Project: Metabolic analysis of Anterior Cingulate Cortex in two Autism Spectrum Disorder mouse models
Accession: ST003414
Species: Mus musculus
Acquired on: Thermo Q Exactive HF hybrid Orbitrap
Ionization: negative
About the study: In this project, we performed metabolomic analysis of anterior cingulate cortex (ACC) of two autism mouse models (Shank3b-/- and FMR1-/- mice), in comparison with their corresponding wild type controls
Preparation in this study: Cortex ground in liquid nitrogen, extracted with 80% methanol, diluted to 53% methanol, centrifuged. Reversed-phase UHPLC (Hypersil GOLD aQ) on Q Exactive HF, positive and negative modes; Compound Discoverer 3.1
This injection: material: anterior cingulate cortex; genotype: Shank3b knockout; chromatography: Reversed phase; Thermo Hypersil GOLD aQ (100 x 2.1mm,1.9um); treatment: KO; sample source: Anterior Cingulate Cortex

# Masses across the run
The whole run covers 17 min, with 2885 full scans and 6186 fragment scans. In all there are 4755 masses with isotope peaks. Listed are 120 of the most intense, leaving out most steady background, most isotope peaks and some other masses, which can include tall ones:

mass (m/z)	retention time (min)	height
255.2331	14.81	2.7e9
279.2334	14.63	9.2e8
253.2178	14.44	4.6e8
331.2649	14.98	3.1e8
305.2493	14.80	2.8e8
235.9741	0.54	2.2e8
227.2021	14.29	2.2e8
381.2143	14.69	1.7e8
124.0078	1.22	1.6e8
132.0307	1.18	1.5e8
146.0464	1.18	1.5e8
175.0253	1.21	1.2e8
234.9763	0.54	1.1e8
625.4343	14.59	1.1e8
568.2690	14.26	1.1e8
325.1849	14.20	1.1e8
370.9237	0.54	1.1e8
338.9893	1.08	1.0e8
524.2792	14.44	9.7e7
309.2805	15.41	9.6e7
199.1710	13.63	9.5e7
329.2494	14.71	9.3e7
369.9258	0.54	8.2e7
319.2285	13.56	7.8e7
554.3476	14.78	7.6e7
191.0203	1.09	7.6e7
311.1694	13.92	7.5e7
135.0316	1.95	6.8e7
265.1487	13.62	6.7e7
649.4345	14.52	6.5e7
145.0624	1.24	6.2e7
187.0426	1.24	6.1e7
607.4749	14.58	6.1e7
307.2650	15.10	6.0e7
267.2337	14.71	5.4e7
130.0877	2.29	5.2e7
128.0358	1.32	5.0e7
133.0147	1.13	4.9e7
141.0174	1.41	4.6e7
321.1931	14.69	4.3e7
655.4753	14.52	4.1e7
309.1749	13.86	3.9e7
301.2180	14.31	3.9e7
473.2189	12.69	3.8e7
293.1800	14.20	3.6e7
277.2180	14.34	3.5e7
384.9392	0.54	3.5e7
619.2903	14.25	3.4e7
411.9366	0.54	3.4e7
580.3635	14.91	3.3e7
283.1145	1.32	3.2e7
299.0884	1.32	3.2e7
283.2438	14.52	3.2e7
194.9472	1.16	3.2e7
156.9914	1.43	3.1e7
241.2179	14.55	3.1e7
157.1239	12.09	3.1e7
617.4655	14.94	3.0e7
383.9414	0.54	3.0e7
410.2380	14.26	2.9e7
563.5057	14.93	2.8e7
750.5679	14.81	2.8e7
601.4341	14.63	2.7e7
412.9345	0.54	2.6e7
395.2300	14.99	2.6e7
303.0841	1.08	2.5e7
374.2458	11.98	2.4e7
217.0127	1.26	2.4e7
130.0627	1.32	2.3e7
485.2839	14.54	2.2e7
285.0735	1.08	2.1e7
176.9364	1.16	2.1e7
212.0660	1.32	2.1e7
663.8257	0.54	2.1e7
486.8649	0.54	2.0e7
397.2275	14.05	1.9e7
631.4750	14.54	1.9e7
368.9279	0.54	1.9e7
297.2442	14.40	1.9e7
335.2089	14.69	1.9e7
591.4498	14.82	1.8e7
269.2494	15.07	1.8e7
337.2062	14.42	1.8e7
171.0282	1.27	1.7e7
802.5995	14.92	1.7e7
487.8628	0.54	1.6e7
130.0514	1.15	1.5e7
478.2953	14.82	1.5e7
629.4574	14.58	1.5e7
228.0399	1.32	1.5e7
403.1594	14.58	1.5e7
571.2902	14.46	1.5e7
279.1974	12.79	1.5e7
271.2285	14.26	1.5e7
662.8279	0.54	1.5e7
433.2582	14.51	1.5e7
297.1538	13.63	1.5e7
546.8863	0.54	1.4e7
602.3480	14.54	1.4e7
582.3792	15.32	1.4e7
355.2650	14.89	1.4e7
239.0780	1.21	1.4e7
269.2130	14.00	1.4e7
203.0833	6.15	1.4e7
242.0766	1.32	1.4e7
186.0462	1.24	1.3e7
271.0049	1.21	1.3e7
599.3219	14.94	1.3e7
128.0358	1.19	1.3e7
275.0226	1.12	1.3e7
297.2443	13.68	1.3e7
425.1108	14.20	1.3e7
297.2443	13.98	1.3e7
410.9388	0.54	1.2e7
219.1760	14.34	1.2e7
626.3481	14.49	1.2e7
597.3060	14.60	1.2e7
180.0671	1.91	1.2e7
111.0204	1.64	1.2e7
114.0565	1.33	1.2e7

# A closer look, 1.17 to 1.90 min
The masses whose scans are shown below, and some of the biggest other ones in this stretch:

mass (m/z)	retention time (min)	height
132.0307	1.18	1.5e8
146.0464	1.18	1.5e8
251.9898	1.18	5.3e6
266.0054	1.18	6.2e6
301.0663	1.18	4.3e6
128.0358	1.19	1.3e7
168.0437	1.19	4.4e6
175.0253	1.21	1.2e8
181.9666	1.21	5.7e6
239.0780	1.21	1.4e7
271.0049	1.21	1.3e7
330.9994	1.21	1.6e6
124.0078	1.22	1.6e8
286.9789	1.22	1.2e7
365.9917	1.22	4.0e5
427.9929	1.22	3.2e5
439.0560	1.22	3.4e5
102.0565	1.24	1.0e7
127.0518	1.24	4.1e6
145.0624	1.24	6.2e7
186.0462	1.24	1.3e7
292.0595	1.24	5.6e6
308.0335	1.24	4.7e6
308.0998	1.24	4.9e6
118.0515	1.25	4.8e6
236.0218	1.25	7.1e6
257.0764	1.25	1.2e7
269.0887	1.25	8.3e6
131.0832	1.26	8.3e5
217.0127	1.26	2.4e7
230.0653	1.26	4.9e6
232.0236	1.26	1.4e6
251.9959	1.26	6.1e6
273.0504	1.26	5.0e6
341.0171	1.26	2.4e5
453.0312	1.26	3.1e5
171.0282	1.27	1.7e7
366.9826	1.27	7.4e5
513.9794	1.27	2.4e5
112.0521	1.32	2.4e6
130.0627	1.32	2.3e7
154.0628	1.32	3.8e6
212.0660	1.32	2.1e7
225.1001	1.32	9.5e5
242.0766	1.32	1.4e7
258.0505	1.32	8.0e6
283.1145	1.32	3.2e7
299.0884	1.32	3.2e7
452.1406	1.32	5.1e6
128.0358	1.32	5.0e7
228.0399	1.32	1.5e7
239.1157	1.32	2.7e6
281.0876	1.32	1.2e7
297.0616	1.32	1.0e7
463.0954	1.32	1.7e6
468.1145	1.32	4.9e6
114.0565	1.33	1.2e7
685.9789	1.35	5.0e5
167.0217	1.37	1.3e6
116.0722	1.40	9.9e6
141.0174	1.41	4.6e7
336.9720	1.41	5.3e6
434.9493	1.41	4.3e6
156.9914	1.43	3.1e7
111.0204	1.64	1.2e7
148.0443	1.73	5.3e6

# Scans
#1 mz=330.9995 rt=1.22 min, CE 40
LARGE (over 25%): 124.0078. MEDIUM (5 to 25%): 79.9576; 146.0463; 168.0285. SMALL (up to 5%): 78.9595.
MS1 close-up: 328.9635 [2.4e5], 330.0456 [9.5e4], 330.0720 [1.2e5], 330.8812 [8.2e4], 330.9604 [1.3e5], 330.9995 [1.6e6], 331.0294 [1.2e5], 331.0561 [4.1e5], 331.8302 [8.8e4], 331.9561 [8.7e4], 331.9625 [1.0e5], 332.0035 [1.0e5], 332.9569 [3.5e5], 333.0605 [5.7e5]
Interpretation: Tentative formulas, best first: C12H12ClN2O3S2-, score 0.10. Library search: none.

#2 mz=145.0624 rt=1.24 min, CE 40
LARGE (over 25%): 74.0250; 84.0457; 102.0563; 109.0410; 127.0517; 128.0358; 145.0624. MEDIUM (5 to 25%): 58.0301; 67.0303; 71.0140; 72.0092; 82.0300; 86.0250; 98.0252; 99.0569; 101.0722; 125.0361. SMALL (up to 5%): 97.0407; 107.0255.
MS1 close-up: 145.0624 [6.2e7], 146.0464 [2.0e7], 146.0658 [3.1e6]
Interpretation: Losses: H3N (ammonia) to 128.0358, H2O (water) to 127.0517, H4O2 (two waters) to 109.0410. Characteristic ions: 74.0250 glycinate. [M-H]-, C5H10N2O3, NC(=O)CCC(N)C(=O)O, Glutamine [level 2]. Class: Organic acids and derivatives / Carboxylic acids and derivatives.

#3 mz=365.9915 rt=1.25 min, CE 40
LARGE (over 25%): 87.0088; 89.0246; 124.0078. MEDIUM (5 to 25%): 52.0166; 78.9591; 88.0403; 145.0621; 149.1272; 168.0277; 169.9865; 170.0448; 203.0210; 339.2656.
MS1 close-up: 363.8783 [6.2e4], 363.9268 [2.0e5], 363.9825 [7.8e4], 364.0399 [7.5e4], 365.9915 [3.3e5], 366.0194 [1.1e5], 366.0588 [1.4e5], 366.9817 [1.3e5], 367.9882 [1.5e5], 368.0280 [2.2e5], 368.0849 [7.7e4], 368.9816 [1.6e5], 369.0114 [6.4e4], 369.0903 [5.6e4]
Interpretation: No formula scored well. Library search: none.

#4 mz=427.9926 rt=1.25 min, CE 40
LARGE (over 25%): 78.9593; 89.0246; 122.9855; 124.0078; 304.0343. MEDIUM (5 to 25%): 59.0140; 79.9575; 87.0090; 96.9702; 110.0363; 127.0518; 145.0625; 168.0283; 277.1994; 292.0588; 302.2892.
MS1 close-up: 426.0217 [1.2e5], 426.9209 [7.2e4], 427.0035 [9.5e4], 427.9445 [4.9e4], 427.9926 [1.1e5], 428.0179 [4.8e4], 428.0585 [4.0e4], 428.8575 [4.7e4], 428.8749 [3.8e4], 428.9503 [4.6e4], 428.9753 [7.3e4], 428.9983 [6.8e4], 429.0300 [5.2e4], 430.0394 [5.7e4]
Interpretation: No formula scored well. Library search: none. The spectrum may be mixed.

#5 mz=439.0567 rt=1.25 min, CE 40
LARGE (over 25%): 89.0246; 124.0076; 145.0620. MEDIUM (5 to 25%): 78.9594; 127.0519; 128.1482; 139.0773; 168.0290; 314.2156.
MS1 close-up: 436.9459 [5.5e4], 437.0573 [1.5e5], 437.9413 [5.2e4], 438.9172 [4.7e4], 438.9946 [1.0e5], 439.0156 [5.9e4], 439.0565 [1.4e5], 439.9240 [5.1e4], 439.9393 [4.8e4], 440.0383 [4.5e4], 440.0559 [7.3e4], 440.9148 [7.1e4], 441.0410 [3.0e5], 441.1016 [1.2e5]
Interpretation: No formula scored well. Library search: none. The spectrum may be mixed.

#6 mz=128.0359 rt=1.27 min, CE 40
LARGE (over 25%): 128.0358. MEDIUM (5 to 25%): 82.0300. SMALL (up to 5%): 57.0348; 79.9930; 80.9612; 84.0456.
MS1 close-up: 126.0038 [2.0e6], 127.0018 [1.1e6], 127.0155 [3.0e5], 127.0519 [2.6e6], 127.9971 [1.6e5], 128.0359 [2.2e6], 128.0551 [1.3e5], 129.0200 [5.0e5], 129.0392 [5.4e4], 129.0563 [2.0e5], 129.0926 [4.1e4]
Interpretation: Assigned ions: 84.0456 C4H6NO-, 82.0300 C4H4NO-, 57.0348 C3H5O-. The ion is C5H6NO3-.

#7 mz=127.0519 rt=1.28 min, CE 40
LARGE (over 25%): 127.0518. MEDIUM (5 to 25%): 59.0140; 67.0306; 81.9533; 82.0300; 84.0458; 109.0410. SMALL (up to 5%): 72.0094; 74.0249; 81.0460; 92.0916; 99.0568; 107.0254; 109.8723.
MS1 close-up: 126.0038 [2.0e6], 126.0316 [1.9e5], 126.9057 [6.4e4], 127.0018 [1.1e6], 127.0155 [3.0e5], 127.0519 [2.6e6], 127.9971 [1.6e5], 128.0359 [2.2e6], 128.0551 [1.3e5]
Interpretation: Elutes with scan 2, and together they fit one molecule, C5H10N2O3, as [M-H]- there and [M-H-H2O]- here. The ion is then C5H7N2O2-.

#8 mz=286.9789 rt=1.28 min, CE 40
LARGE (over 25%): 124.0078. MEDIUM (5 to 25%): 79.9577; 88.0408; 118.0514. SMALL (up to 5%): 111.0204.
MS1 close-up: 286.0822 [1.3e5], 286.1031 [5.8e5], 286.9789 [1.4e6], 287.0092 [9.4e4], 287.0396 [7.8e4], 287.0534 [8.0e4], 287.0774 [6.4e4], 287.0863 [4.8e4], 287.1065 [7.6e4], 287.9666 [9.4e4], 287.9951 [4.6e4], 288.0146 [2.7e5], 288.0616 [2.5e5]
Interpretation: No formula scored well. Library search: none.

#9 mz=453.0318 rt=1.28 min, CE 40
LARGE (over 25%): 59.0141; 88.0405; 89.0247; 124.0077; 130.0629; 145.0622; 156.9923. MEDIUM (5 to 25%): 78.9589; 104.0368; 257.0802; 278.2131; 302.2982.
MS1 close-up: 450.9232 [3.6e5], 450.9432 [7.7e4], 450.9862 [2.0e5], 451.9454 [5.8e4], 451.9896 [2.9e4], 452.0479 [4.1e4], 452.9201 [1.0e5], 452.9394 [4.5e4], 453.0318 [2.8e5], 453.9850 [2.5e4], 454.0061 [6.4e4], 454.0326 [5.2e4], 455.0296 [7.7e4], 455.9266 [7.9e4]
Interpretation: Tentative formulas, best first: C13H18N4O8PS2-, score 0.24; C12H14N4O13P-, score 0.12. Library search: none.

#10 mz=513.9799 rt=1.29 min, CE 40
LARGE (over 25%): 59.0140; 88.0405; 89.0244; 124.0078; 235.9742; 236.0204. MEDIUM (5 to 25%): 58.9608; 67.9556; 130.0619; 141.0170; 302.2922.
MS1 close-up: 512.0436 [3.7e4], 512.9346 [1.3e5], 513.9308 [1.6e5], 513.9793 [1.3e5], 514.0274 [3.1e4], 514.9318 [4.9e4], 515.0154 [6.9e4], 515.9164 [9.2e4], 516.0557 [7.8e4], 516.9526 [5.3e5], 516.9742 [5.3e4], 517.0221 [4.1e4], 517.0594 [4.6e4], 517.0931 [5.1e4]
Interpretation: No formula scored well. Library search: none. The spectrum may be mixed.

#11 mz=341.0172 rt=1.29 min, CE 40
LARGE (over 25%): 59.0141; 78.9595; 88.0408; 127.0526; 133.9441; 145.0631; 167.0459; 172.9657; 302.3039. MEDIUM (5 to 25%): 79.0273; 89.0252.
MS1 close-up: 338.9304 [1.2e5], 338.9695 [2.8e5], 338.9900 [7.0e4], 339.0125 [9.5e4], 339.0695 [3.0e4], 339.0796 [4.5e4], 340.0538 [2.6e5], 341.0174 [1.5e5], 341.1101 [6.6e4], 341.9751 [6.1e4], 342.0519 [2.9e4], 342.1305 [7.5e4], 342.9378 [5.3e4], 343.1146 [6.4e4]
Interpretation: No formula scored well. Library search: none.

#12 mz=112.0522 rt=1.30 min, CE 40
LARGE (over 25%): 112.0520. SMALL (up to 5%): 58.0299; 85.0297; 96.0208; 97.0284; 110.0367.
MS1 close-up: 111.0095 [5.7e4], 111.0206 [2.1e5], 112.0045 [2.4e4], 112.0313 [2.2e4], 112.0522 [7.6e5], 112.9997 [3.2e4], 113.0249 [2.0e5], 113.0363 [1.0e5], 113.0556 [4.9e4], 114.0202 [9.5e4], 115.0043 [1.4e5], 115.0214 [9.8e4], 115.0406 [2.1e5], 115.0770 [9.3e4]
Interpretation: Peaks explained: 96.0208 C3H2N3O-, 58.0299 C2H4NO-. Tentatively Creatinine, CN1CC(=O)NC1=N (C4H7N3O, [M-H]-).
Candidates for C4H7N3O [M-H]-, with the chance of each:
Creatinine, CN1CC(=O)NC1=N (0.52)
4-methyl-1,5-dihydro-1,2,4-triazin-6-one, CN1C=NNC(=O)C1 (0.06)
4-methyl-2,5-dihydro-1,2,4-triazin-3-one, CN1CC=NNC1=O (0.03)
other (0.39)

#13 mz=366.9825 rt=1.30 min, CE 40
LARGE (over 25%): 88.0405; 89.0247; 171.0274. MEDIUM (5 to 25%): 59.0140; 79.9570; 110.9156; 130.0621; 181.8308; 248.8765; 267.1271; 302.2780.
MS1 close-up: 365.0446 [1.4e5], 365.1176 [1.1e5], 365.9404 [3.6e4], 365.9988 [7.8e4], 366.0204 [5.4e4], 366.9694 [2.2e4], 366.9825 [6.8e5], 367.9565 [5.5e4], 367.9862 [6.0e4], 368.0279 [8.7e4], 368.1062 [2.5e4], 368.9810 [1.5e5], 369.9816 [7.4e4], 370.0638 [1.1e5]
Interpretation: No formula scored well. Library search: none.

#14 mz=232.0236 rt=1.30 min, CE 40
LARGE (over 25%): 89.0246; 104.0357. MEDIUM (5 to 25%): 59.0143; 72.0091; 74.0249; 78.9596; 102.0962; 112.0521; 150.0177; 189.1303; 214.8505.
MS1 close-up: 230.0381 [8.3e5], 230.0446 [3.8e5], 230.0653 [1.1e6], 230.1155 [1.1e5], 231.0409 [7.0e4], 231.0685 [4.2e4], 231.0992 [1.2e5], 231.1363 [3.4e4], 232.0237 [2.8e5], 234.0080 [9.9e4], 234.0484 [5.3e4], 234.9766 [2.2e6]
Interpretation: Tentative formulas, best first: C4H11NO8P-, score 0.81. If C4H11NO8P-: peaks explained: 104.0357 C3H6NO3-, 89.0246 C3H5O3-. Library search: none.

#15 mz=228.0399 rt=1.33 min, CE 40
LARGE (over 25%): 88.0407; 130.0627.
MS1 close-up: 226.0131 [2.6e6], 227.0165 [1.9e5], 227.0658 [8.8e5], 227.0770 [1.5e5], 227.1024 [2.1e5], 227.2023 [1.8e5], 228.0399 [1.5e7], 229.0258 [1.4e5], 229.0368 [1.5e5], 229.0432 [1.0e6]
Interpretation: The ion is C4H11N3O6P-. Another ion of the same compound would help confirm this.

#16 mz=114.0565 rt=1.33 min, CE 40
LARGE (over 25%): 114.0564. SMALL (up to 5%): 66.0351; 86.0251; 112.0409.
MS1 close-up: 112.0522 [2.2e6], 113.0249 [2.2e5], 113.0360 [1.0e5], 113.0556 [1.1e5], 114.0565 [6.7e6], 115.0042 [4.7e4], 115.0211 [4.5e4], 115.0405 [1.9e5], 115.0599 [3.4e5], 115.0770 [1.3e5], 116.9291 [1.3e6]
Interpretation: Assigned product ions: 86.0251 C3H4NO2-, 66.0351 C4H4N-. C5H8NO2-; most likely C5H9NO2 as [M-H]-. No structure assigned.
Candidates for C5H9NO2 [M-H]-, with the chance of each:
Proline, O=C(O)C1CCCN1 (0.34)
other (0.66)

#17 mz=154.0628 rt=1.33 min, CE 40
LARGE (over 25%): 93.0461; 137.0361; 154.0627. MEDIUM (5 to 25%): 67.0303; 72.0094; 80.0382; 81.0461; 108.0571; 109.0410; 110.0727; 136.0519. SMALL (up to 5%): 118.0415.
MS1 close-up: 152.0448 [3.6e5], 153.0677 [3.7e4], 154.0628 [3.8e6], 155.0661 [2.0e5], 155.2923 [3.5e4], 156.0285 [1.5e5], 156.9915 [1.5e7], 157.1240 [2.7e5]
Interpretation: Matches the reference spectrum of histidine. Formula C6H9N3O2, ion [M-H]-, structure NC(Cc1c[nH]cn1)C(=O)O. (Carboxylic acids and derivatives)

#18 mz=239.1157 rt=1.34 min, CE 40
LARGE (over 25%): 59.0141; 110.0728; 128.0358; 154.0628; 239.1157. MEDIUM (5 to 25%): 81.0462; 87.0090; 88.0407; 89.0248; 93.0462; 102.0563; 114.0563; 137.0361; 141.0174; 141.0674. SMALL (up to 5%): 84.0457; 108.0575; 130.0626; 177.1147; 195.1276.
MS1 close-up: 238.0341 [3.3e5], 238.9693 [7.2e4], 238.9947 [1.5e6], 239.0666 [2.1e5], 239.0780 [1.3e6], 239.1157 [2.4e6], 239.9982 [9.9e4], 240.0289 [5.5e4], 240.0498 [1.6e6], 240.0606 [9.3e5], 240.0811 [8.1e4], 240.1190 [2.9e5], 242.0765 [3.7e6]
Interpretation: The ion is C10H15N4O3-.

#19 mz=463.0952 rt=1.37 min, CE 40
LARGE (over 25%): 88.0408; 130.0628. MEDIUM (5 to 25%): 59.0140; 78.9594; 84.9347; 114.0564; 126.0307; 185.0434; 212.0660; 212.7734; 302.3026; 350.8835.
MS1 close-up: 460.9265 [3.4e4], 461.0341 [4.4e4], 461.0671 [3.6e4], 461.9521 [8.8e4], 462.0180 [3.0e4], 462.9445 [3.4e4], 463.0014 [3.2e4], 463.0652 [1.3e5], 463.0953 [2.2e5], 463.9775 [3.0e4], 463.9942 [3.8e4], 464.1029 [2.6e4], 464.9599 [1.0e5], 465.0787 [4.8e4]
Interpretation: No formula scored well. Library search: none.

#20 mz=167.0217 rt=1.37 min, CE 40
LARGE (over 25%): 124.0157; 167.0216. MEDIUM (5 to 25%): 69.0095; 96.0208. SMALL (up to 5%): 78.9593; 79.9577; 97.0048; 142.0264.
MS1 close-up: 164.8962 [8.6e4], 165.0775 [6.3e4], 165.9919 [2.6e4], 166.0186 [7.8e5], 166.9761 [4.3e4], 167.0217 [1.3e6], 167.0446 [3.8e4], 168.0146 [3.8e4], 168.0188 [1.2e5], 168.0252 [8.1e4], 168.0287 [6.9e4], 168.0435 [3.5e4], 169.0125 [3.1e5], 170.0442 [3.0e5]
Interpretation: Uric acid, C5H4N4O3, [M-H]-, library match (level 2). SMILES O=c1[nH]c(=O)c2[nH]c(=O)[nH]c2[nH]1. Belongs to Imidazopyrimidines.

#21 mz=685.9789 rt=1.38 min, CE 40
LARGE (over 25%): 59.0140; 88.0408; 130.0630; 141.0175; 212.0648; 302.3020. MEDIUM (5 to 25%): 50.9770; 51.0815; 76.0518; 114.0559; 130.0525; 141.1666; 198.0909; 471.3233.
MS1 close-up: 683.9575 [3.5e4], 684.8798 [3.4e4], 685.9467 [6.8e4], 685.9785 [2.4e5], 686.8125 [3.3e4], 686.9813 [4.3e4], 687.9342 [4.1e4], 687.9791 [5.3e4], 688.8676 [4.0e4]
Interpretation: No formula scored well. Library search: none.

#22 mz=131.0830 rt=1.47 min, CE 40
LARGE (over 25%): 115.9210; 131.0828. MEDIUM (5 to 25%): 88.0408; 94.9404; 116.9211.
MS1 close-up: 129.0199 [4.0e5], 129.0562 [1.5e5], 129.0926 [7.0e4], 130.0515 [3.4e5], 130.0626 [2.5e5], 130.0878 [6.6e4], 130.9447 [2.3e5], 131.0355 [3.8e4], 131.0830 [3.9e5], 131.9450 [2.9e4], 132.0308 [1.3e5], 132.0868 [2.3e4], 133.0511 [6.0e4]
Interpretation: Tentative composition C5H11N2O2-.

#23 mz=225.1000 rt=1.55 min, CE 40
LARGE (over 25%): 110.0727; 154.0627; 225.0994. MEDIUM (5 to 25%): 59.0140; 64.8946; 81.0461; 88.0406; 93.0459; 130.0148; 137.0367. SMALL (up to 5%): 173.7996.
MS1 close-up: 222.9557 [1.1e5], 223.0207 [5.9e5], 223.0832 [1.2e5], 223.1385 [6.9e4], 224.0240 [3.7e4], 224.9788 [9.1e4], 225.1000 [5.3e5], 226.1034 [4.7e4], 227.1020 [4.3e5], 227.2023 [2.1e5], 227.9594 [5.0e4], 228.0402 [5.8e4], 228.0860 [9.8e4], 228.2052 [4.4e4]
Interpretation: Peaks explained: 154.0627 C6H8N3O2-, 110.0727 C5H8N3-, 93.0459 C5H5N2-, 81.0461 C4H5N2-. C9H13N4O3-; most likely C9H14N4O3 as [M-H]-. No structure assigned. Class: Carboxylic acids and derivatives.
Candidates for C9H14N4O3 [M-H]-, with the chance of each:
Alanylhistidine, CC(N)C(=O)NC(Cc1cnc[nH]1)C(=O)O (0.42)
Carnosine, NCCC(=O)NC(Cc1cnc[nH]1)C(=O)O (0.34)
other (0.24)

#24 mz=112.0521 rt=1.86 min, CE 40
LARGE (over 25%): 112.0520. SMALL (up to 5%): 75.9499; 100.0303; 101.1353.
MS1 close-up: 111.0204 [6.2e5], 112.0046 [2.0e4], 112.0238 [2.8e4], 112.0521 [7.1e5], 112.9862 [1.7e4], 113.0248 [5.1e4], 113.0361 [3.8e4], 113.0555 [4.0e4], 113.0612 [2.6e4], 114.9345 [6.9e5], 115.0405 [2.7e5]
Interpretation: Tentative composition C4H6N3O-.

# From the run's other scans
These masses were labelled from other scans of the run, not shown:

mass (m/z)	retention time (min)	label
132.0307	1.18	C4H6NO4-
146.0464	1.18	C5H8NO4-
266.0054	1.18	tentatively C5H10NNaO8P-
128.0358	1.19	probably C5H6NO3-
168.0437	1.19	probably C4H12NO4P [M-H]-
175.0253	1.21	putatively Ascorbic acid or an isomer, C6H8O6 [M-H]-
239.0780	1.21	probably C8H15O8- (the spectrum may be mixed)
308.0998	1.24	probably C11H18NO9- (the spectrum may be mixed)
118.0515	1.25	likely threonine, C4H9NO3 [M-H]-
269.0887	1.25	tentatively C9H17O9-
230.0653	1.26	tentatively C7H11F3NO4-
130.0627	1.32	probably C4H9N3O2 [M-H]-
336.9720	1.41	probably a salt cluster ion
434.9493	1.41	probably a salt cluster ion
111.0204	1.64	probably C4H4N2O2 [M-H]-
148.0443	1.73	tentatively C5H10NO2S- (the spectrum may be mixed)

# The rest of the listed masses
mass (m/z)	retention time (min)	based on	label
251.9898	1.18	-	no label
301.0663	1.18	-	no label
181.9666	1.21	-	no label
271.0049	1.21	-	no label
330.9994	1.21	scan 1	no label
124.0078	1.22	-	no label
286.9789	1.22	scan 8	no label
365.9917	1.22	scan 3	no label
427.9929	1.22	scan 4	no label
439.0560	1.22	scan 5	no label
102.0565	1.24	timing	probably an in-source fragment of the molecule that gives 145.0624 (putatively Glutamine)
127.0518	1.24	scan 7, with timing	probably [M-H-H2O]- of the molecule that gives 145.0624 (putatively Glutamine)
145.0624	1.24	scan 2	putatively Glutamine, C5H10N2O3 [M-H]-
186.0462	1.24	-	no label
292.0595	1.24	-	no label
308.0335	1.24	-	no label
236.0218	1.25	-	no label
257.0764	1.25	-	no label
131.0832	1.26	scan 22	tentatively C5H11N2O2-
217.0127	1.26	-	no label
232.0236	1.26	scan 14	no label
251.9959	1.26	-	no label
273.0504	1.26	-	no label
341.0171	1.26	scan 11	no label
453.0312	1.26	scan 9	no label
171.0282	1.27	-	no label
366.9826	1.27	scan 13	no label
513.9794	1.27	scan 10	no label
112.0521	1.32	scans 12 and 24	tentatively Creatinine, C4H7N3O [M-H]-
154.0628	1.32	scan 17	putatively histidine, C6H9N3O2 [M-H]-
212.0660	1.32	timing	probably [M-H+CH3COONa]- of the molecule that gives 130.0627 (C4H9N3O2)
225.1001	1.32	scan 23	probably C9H14N4O3 [M-H]-
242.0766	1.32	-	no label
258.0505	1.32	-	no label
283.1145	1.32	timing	probably [2M+Na-2H]- of the molecule that gives 130.0627 (C4H9N3O2)
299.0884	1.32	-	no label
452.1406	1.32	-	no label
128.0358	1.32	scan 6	C5H6NO3-
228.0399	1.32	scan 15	probably C4H11N3O6P-
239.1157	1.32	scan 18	C10H15N4O3-
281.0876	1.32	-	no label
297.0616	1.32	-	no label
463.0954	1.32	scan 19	no label
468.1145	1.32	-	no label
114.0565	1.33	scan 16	probably C5H9NO2 [M-H]-
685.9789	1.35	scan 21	no label
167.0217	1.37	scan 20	putatively Uric acid, C5H4N4O3 [M-H]-
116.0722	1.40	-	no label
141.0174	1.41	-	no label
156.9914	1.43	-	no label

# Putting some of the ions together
- At 1.24 min, 3 masses probably come from one molecule, putatively Glutamine (C5H10N2O3): 145.0624 [M-H]-, 127.0518 [M-H-H2O]- and 102.0565 fragment.
- At 1.32 min, 3 masses probably come from one molecule, C4H9N3O2: 130.0627 [M-H]-, 212.0660 [M-H+CH3COONa]- and 283.1145 [2M+Na-2H]-.